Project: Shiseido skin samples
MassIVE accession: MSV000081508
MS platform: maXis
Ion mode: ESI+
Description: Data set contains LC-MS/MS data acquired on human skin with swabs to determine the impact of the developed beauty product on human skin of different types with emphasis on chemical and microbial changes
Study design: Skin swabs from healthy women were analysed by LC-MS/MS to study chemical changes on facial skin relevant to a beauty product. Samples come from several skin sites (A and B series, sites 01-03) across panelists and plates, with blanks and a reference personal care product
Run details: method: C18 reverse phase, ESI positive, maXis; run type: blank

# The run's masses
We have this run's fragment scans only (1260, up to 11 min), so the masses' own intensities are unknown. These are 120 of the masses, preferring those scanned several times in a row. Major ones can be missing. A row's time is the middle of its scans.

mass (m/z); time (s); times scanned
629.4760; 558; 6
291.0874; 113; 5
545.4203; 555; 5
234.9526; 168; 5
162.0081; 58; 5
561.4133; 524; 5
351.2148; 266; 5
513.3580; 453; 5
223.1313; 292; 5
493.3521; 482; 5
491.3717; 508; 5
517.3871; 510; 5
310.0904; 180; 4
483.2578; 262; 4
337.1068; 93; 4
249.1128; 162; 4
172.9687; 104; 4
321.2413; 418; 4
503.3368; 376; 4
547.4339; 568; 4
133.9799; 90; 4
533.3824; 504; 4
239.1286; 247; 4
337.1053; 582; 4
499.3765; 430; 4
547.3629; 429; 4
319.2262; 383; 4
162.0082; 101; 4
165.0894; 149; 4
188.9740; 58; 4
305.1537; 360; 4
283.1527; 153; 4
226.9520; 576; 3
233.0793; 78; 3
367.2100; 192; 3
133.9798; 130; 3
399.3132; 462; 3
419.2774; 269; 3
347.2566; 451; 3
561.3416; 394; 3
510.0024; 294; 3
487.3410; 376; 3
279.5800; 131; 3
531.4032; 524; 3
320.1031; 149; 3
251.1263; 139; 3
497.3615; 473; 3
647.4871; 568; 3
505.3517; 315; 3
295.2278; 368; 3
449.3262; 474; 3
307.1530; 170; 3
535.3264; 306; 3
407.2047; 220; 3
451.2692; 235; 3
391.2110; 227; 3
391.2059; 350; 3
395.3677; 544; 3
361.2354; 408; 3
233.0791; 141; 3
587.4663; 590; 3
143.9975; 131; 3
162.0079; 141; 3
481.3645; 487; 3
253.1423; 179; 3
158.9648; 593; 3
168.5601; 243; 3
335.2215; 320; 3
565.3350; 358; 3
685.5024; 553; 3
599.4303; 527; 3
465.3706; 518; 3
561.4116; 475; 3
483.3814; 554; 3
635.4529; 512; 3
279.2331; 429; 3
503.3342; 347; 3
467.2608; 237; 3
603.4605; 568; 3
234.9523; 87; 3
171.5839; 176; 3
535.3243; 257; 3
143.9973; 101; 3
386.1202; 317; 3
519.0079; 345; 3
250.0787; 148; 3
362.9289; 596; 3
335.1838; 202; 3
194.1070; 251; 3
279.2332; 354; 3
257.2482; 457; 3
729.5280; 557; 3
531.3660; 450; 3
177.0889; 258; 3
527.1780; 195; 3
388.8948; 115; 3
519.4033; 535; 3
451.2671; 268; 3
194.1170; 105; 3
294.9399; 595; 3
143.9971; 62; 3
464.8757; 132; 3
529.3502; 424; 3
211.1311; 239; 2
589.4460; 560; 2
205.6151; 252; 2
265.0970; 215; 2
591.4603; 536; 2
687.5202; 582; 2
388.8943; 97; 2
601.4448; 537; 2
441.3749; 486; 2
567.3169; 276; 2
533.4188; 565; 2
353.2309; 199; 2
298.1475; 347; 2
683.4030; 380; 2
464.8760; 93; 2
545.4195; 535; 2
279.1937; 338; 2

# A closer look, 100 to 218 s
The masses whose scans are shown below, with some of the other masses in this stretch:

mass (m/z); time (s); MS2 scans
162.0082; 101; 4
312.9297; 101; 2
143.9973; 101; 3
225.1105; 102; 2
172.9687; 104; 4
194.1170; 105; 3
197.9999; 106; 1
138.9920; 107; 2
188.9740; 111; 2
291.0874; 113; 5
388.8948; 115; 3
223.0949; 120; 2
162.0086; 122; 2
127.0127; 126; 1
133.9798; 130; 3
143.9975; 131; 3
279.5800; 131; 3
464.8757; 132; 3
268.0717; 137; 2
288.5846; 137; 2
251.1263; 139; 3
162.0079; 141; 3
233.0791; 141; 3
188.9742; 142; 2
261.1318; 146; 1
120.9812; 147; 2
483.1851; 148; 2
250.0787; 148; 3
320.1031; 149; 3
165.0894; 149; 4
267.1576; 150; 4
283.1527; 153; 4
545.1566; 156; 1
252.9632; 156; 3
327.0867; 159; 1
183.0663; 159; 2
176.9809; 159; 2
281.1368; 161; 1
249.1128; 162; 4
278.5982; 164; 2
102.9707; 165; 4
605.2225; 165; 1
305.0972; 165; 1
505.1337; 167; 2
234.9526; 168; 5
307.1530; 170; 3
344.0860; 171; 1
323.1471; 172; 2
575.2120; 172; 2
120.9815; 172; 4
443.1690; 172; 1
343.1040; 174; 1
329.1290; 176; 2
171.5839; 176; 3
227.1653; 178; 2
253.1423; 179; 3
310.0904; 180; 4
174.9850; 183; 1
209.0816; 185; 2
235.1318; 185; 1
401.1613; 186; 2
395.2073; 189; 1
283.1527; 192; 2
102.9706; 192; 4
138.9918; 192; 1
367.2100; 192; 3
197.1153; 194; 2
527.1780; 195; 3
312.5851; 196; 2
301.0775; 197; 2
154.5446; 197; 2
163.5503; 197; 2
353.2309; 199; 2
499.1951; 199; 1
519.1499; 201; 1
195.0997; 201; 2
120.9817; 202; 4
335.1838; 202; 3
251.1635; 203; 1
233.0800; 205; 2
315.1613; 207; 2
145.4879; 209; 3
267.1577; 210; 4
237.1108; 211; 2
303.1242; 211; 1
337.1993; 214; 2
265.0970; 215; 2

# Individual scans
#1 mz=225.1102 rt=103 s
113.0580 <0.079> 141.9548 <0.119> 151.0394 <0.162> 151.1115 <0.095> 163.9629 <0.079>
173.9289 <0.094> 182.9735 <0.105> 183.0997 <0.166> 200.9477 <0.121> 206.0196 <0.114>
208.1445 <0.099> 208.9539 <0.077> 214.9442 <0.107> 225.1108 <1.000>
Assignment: Precursor loses C2H2O to 183.0997, C2H2O3 to 151.1115.

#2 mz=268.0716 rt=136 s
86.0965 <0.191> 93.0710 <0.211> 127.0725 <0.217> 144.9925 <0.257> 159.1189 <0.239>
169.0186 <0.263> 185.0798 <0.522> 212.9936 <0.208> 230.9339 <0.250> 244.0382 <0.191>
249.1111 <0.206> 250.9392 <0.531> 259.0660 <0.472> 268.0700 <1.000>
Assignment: By mass alone: 93.0710 C7H9+, 86.0965 C5H12N+. Possible markers: 86.0965 (leucine or isoleucine immonium).

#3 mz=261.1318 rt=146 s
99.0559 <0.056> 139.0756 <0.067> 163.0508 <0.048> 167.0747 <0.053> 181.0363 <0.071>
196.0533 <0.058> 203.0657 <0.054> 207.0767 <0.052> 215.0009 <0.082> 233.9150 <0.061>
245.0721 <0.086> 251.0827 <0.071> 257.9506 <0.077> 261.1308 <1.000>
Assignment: By mass alone: 99.0559 C4H7N2O+.

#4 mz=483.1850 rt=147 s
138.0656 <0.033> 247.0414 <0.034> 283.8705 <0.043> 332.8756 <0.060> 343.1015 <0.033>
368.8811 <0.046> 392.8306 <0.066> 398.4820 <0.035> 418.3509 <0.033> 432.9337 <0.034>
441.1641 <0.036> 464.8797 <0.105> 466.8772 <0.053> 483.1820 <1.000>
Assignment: Best ion formula, uncertain: C21H32NaO11+. Another ion of the same compound would help confirm this.

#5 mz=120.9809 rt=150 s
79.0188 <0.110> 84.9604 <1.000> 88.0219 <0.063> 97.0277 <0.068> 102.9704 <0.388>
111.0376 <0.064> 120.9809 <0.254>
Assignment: Reads as inorganic or metal-containing ion. A better scan would help confirm this.

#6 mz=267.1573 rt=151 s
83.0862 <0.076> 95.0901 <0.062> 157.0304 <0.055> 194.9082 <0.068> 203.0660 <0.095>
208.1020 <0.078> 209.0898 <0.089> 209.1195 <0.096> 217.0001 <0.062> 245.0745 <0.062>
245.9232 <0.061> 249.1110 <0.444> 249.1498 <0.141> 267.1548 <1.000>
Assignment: Best ion formula, uncertain: C13H24NaO4+. A better scan would help confirm this.

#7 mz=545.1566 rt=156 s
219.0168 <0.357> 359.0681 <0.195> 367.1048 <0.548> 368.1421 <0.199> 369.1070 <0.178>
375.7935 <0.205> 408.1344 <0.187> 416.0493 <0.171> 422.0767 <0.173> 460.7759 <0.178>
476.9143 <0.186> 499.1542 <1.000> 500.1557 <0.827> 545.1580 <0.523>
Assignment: Precursor loses CH2O2 to 499.1542. Candidate ion formulas, none certain: C29H25N2O9+, score 0.19.

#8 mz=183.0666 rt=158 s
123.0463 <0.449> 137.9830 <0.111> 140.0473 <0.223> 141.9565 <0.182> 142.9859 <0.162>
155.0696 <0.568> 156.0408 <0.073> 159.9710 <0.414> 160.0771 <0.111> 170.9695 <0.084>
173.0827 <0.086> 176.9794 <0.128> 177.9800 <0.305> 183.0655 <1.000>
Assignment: Best ion formula, uncertain: C9H11O4+.

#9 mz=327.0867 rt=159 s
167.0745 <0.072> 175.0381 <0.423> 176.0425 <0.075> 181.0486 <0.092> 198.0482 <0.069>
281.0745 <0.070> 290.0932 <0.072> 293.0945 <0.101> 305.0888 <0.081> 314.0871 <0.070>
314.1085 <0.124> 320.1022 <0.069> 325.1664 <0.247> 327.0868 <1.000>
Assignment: Best ion formula, uncertain: C18H15O6+.

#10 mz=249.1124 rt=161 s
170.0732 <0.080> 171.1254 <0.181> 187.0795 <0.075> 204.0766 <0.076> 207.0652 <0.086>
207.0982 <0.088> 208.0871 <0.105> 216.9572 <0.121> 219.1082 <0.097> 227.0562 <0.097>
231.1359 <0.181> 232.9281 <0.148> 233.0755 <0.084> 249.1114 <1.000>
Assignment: Best ion formula, uncertain: C14H17O4+. A better scan would help confirm this.

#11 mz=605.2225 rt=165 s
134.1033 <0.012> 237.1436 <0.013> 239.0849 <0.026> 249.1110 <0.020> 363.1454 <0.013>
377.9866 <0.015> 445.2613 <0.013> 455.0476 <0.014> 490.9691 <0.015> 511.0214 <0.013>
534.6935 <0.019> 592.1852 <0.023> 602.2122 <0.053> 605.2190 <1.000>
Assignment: Best ion formula, uncertain: C28H38NaO13+. A better scan would help confirm this.
Candidates for C28H38O13 [M+Na]+, with the chance of each:
  Lyoniresinol 9'-glucoside, COc1cc(C2c3c(cc(OC)c(O)c3OC)CC(CO)C2COC2OC(CO)C(O)C(O)C2O)cc(OC)c1O, p=0.16
  5,5'-Dimethoxylariciresinol 4-O-glucoside, COc1cc(CC2COC(c3cc(OC)c(OC4OC(CO)C(O)C(O)C4O)c(OC)c3)C2CO)cc(OC)c1O, p=0.04
  Lyoniresinol 9-glucoside, COc1cc(C2c3c(cc(OC)c(O)c3OC)CC(COC3OC(CO)C(O)C(O)C3O)C2CO)cc(OC)c1O, p=0.03
  something else, p=0.77
Peak assignments:
  605.2190: precursor
  237.1436: C12H22NaO3+

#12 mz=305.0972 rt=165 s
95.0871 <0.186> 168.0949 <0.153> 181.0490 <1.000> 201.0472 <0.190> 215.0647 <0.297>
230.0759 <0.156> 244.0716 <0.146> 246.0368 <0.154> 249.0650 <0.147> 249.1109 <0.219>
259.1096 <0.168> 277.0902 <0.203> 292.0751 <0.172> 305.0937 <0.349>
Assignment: By mass alone: 95.0871 C7H11+. Candidate ion formulas, none certain: C11H17N2O8+, score 0.14.

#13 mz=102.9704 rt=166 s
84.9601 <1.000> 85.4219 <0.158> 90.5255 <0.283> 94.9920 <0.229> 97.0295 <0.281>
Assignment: Reads as inorganic or metal-containing ion. A better scan would help confirm this.

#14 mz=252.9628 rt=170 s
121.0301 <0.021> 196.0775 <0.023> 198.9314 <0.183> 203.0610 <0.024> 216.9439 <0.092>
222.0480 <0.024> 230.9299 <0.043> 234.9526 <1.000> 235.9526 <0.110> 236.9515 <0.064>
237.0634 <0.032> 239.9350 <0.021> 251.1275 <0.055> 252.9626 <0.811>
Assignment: Reads as inorganic or metal-containing ion.

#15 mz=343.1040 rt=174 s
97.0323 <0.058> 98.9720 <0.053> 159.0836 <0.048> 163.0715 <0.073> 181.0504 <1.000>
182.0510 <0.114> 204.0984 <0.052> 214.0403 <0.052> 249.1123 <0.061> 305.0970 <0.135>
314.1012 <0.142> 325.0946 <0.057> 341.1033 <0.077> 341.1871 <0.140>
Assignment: Likely formula C15H18O9 ([M+H]+, ion C15H19O9+). A better scan would help confirm this.
Peak assignments:
  325.0946: C15H17O8+ (loss of H2O)
  181.0504: C9H9O4+

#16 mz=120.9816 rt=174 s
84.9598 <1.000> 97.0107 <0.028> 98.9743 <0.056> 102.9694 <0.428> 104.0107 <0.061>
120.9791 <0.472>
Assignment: Reads as inorganic or metal-containing ion. A better scan would help confirm this.

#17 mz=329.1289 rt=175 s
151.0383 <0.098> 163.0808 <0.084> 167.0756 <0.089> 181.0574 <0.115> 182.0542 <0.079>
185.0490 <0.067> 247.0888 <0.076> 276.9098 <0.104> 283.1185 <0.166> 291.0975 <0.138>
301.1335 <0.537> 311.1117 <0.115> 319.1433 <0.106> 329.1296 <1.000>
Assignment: Best ion formula, uncertain: C21H17N2O2+.

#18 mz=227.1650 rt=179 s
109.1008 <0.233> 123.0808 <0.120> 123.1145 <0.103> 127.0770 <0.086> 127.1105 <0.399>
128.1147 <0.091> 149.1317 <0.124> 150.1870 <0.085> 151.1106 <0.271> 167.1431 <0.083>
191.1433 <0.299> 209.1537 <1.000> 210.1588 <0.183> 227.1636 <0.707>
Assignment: The ion is C13H23O3+.
Peak assignments:
  227.1636: precursor
  209.1537: C13H21O2+ (loss of H2O)
  191.1433: C13H19O+ (loss of 2 H2O)
  167.1431: C11H19O+ (loss of C2H4O2)
  151.1106: C10H15O+ (loss of C3H8O2)
  149.1317: C11H17+ (loss of C2H6O3)
  127.1105: C8H15O+
  127.0770: C7H11O2+
  123.0808: C8H11O+
  109.1008: C8H13+

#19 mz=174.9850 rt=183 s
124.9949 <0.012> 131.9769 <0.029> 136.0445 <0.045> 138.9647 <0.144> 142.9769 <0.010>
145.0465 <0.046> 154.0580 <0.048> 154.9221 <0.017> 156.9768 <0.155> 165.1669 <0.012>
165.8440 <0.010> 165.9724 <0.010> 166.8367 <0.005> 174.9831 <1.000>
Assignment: Reads as inorganic or metal-containing ion. A better scan would help confirm this.

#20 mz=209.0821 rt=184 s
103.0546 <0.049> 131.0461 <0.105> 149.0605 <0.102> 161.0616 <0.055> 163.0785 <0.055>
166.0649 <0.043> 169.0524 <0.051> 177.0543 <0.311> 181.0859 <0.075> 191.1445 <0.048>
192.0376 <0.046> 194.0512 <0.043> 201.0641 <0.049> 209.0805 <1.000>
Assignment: Likely formula C11H12O4 ([M+H]+, ion C11H13O4+).
Candidates for C11H12O4 [M+H]+, with the chance of each:
  Sinapaldehyde, COc1cc(C=CC=O)cc(OC)c1O, p=0.06
  methyl (E)-3-(2,5-dihydroxy-4-methylphenyl)prop-2-enoate, COC(=O)C=Cc1cc(O)c(C)cc1O, p=0.04
  COC(=O)C1=COC2OCC3=CCC1C32, p=0.04
  methyl 3-(3,4-dihydroxy-2-methylphenyl)prop-2-enoate, COC(=O)C=Cc1ccc(O)c(O)c1C, p=0.04
  something else, p=0.82
Peak assignments:
  209.0805: precursor
  181.0859: C10H13O3+ (loss of CO)
  177.0543: C10H9O3+ (loss of CH4O)
  161.0616: C10H9O2+ (loss of CH4O2)
  149.0605: C9H9O2+ (loss of C2H4O2)
  103.0546: C8H7+

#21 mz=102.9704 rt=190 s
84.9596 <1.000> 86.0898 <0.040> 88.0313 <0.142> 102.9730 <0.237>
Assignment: Reads as inorganic or metal-containing ion. A better scan would help confirm this.

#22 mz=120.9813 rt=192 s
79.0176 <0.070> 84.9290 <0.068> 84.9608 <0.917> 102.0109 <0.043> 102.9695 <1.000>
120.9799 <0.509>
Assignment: Reads as inorganic or metal-containing ion. A better scan would help confirm this.

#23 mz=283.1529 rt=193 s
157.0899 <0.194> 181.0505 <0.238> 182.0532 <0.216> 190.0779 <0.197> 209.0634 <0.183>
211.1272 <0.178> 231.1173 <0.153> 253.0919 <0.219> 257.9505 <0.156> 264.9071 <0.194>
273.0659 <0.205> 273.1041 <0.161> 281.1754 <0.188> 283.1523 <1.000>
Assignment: Not annotated.

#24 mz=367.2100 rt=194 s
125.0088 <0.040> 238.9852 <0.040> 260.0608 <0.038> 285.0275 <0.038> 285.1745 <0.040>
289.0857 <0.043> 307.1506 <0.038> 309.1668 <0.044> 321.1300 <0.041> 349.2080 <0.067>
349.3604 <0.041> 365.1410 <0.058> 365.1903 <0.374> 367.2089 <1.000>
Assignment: Best ion formula, uncertain: C18H32NaO6+. Another ion of the same compound would help confirm this.

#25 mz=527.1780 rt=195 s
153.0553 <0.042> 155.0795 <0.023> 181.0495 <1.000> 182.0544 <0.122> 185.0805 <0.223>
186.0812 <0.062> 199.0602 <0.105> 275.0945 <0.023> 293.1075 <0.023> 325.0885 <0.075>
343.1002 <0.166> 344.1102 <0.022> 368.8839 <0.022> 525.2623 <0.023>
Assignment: [M+H]+ of C24H30O13; a weak lead is COc1cc(C(=O)OCC2OC(Oc3cc(OC)c(OC)c(OC)c3)C(O)C(O)C2O)cc(OC)c1O or something close to it. Class: Tannins.
Candidates for C24H30O13 [M+H]+, with the chance of each:
  COc1cc(C(=O)OCC2OC(Oc3cc(OC)c(OC)c(OC)c3)C(O)C(O)C2O)cc(OC)c1O, p=0.12
  COc1cc(OC)c(OC2OC(COC(=O)c3cc(OC)c(O)c(OC)c3)C(O)C(O)C2O)c(OC)c1 (in silico), p=0.04
  something else, p=0.84
Peak assignments:
  343.1002: C15H19O9+
  325.0885: C15H17O8+
  199.0602: C9H11O5+
  185.0805: C9H13O4+
  181.0495: C9H9O4+
  153.0553: C8H9O3+

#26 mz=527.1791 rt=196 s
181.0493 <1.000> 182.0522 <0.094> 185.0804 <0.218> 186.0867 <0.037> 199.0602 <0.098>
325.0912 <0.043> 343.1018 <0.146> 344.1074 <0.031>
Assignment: [M+H]+ of C24H30O13; a weak lead is COc1cc(C(=O)OCC2OC(Oc3cc(OC)c(OC)c(OC)c3)C(O)C(O)C2O)cc(OC)c1O or something close to it. Class: Tannins.
Candidates for C24H30O13 [M+H]+, with the chance of each:
  COc1cc(C(=O)OCC2OC(Oc3cc(OC)c(OC)c(OC)c3)C(O)C(O)C2O)cc(OC)c1O, p=0.12
  COc1cc(OC)c(OC2OC(COC(=O)c3cc(OC)c(O)c(OC)c3)C(O)C(O)C2O)c(OC)c1 (in silico), p=0.04
  something else, p=0.84
Peak assignments:
  343.1018: C15H19O9+
  325.0912: C15H17O8+
  199.0602: C9H11O5+
  185.0804: C9H13O4+
  181.0493: C9H9O4+

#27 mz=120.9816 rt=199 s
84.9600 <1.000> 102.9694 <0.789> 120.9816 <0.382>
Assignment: Reads as inorganic or metal-containing ion. A better scan would help confirm this.

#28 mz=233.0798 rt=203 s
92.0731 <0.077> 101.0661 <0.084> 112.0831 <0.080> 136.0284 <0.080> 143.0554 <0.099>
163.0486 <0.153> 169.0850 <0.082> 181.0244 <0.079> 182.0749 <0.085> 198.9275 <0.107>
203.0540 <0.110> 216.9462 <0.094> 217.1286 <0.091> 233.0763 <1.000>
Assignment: Best ion formula, uncertain: C11H14NaO4+. Another ion of the same compound would help confirm this.

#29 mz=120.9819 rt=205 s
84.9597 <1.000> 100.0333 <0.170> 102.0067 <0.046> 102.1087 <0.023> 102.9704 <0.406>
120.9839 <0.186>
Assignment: Reads as inorganic or metal-containing ion. A better scan would help confirm this.

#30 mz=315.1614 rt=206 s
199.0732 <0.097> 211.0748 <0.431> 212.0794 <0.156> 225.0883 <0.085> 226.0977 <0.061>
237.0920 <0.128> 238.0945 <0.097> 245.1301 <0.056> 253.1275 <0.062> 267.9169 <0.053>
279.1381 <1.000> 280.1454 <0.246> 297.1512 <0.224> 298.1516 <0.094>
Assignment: [M+H]+ of C19H22O4; a weak lead is Oc1ccc2cc1Oc1ccc(cc1)CCC(O)CC(O)CC2 or something close to it.
Candidates for C19H22O4 [M+H]+, with the chance of each:
  Oc1ccc2cc1Oc1ccc(cc1)CCC(O)CC(O)CC2, p=0.21
  Oc1ccc2cc1Oc1ccc(cc1)CCCCC(O)C(O)C2 (in silico), p=0.04
  Oc1ccc2cc1Oc1ccc(cc1)C(O)CCCC(O)CC2, p=0.04
  Oc1ccc2cc1Oc1ccc(cc1)C(O)CC(O)CCCC2, p=0.03
  something else, p=0.68
Peak assignments:
  297.1512: C19H21O3+ (loss of H2O)
  279.1381: C19H19O2+ (loss of 2 H2O)
  237.0920: C16H13O2+
  211.0748: C14H11O2+
  199.0732: C13H11O2+

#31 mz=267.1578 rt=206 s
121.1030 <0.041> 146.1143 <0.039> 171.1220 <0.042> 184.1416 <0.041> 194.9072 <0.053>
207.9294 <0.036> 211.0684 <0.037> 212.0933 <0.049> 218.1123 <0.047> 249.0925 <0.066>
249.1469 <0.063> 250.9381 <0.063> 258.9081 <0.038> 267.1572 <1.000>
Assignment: Precursor loses H2O to 249.1469. By mass alone: 121.1030 C9H13+.

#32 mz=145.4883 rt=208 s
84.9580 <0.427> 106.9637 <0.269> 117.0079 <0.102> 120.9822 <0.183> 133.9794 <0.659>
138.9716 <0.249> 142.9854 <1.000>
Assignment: Reads as inorganic or metal-containing ion.

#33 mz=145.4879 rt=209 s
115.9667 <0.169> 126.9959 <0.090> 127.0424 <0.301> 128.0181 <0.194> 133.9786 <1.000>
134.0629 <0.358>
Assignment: Reads as inorganic or metal-containing ion. A better scan would help confirm this.

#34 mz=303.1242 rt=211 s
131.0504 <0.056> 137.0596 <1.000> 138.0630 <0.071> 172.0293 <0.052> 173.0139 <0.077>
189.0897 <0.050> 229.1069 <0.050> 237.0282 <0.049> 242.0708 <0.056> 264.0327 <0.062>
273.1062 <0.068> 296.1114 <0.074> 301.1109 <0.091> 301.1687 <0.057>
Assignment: Likely formula C17H18O5 ([M+H]+, ion C17H19O5+).
Peak assignments:
  189.0897: C12H13O2+
  137.0596: C8H9O2+
  131.0504: C9H7O+

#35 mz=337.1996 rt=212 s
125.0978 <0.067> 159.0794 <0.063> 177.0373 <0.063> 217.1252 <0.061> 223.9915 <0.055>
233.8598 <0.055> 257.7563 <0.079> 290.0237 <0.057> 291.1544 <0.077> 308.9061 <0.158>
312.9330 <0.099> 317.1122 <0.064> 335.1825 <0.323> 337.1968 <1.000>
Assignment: By mass alone: 125.0978 C8H13O+.

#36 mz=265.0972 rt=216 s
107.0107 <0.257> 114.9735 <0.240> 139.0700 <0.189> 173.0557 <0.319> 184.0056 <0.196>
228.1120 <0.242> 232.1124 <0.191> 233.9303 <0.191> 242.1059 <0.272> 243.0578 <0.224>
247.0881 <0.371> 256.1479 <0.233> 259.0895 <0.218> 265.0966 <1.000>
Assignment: Precursor loses H2O to 247.0881.

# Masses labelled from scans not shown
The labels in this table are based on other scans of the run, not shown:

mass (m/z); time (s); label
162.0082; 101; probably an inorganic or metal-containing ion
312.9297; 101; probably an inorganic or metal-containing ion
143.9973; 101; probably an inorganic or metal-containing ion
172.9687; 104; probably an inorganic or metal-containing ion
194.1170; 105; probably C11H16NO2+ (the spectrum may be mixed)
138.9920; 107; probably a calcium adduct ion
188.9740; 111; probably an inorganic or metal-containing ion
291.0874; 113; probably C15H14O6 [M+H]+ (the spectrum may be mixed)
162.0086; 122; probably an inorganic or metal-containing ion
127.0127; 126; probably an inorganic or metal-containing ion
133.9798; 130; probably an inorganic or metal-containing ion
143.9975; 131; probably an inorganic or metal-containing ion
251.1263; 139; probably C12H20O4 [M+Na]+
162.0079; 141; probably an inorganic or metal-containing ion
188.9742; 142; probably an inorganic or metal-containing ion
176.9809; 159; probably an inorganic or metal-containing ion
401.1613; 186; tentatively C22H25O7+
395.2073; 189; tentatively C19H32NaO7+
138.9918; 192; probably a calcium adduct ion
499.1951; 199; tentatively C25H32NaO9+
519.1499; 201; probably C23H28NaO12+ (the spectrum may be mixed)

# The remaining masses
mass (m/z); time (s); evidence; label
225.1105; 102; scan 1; unknown
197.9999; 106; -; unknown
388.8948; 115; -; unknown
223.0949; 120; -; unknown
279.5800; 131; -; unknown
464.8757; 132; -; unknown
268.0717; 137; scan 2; unknown
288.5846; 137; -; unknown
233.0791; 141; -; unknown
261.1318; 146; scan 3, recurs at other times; unknown (perhaps background, or a peak's tail)
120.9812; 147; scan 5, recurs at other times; probably an inorganic or metal-containing ion (perhaps background, or a peak's tail)
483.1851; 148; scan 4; tentatively C21H32NaO11+
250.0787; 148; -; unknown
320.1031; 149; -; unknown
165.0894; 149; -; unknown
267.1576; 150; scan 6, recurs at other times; tentatively C13H24NaO4+ (perhaps background, or a peak's tail)
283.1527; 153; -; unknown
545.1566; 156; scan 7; unknown
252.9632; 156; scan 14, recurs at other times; probably an inorganic or metal-containing ion (perhaps background, or a peak's tail)
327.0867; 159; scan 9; tentatively C18H15O6+
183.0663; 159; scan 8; tentatively C9H11O4+
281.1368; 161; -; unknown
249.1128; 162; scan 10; tentatively C14H17O4+
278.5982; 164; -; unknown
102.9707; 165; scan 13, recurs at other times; probably an inorganic or metal-containing ion (perhaps background, or a peak's tail)
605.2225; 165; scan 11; tentatively C28H38NaO13+
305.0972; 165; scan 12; unknown
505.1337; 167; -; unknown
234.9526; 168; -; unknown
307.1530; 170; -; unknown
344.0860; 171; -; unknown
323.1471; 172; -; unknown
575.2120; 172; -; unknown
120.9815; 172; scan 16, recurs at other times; probably an inorganic or metal-containing ion (perhaps background, or a peak's tail)
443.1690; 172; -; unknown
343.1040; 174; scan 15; probably C15H18O9 [M+H]+
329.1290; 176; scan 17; tentatively C21H17N2O2+
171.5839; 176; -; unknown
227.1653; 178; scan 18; C13H23O3+
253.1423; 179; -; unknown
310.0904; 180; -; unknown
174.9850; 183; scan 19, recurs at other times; probably an inorganic or metal-containing ion (perhaps background, or a peak's tail)
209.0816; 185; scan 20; probably C11H12O4 [M+H]+
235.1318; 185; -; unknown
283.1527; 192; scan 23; unknown
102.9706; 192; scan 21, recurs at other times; probably an inorganic or metal-containing ion (perhaps background, or a peak's tail)
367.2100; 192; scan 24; tentatively C18H32NaO6+
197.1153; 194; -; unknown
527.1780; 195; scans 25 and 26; tentatively COc1cc(C(=O)OCC2OC(Oc3cc(OC)c(OC)c(OC)c3)C(O)C(O)C2O)cc(OC)c1O or an isomer, C24H30O13 [M+H]+
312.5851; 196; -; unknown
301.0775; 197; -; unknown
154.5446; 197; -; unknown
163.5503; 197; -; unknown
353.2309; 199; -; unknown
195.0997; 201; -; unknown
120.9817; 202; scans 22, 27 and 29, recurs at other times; probably an inorganic or metal-containing ion (perhaps background, or a peak's tail)
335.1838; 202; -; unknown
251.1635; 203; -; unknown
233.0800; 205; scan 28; tentatively C11H14NaO4+
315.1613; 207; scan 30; tentatively Oc1ccc2cc1Oc1ccc(cc1)CCC(O)CC(O)CC2 or an isomer, C19H22O4 [M+H]+
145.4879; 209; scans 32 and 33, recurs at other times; probably an inorganic or metal-containing ion (perhaps background, or a peak's tail)
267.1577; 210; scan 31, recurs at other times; unknown (perhaps background, or a peak's tail)
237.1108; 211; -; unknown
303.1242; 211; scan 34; probably C17H18O5 [M+H]+
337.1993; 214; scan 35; unknown
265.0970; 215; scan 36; unknown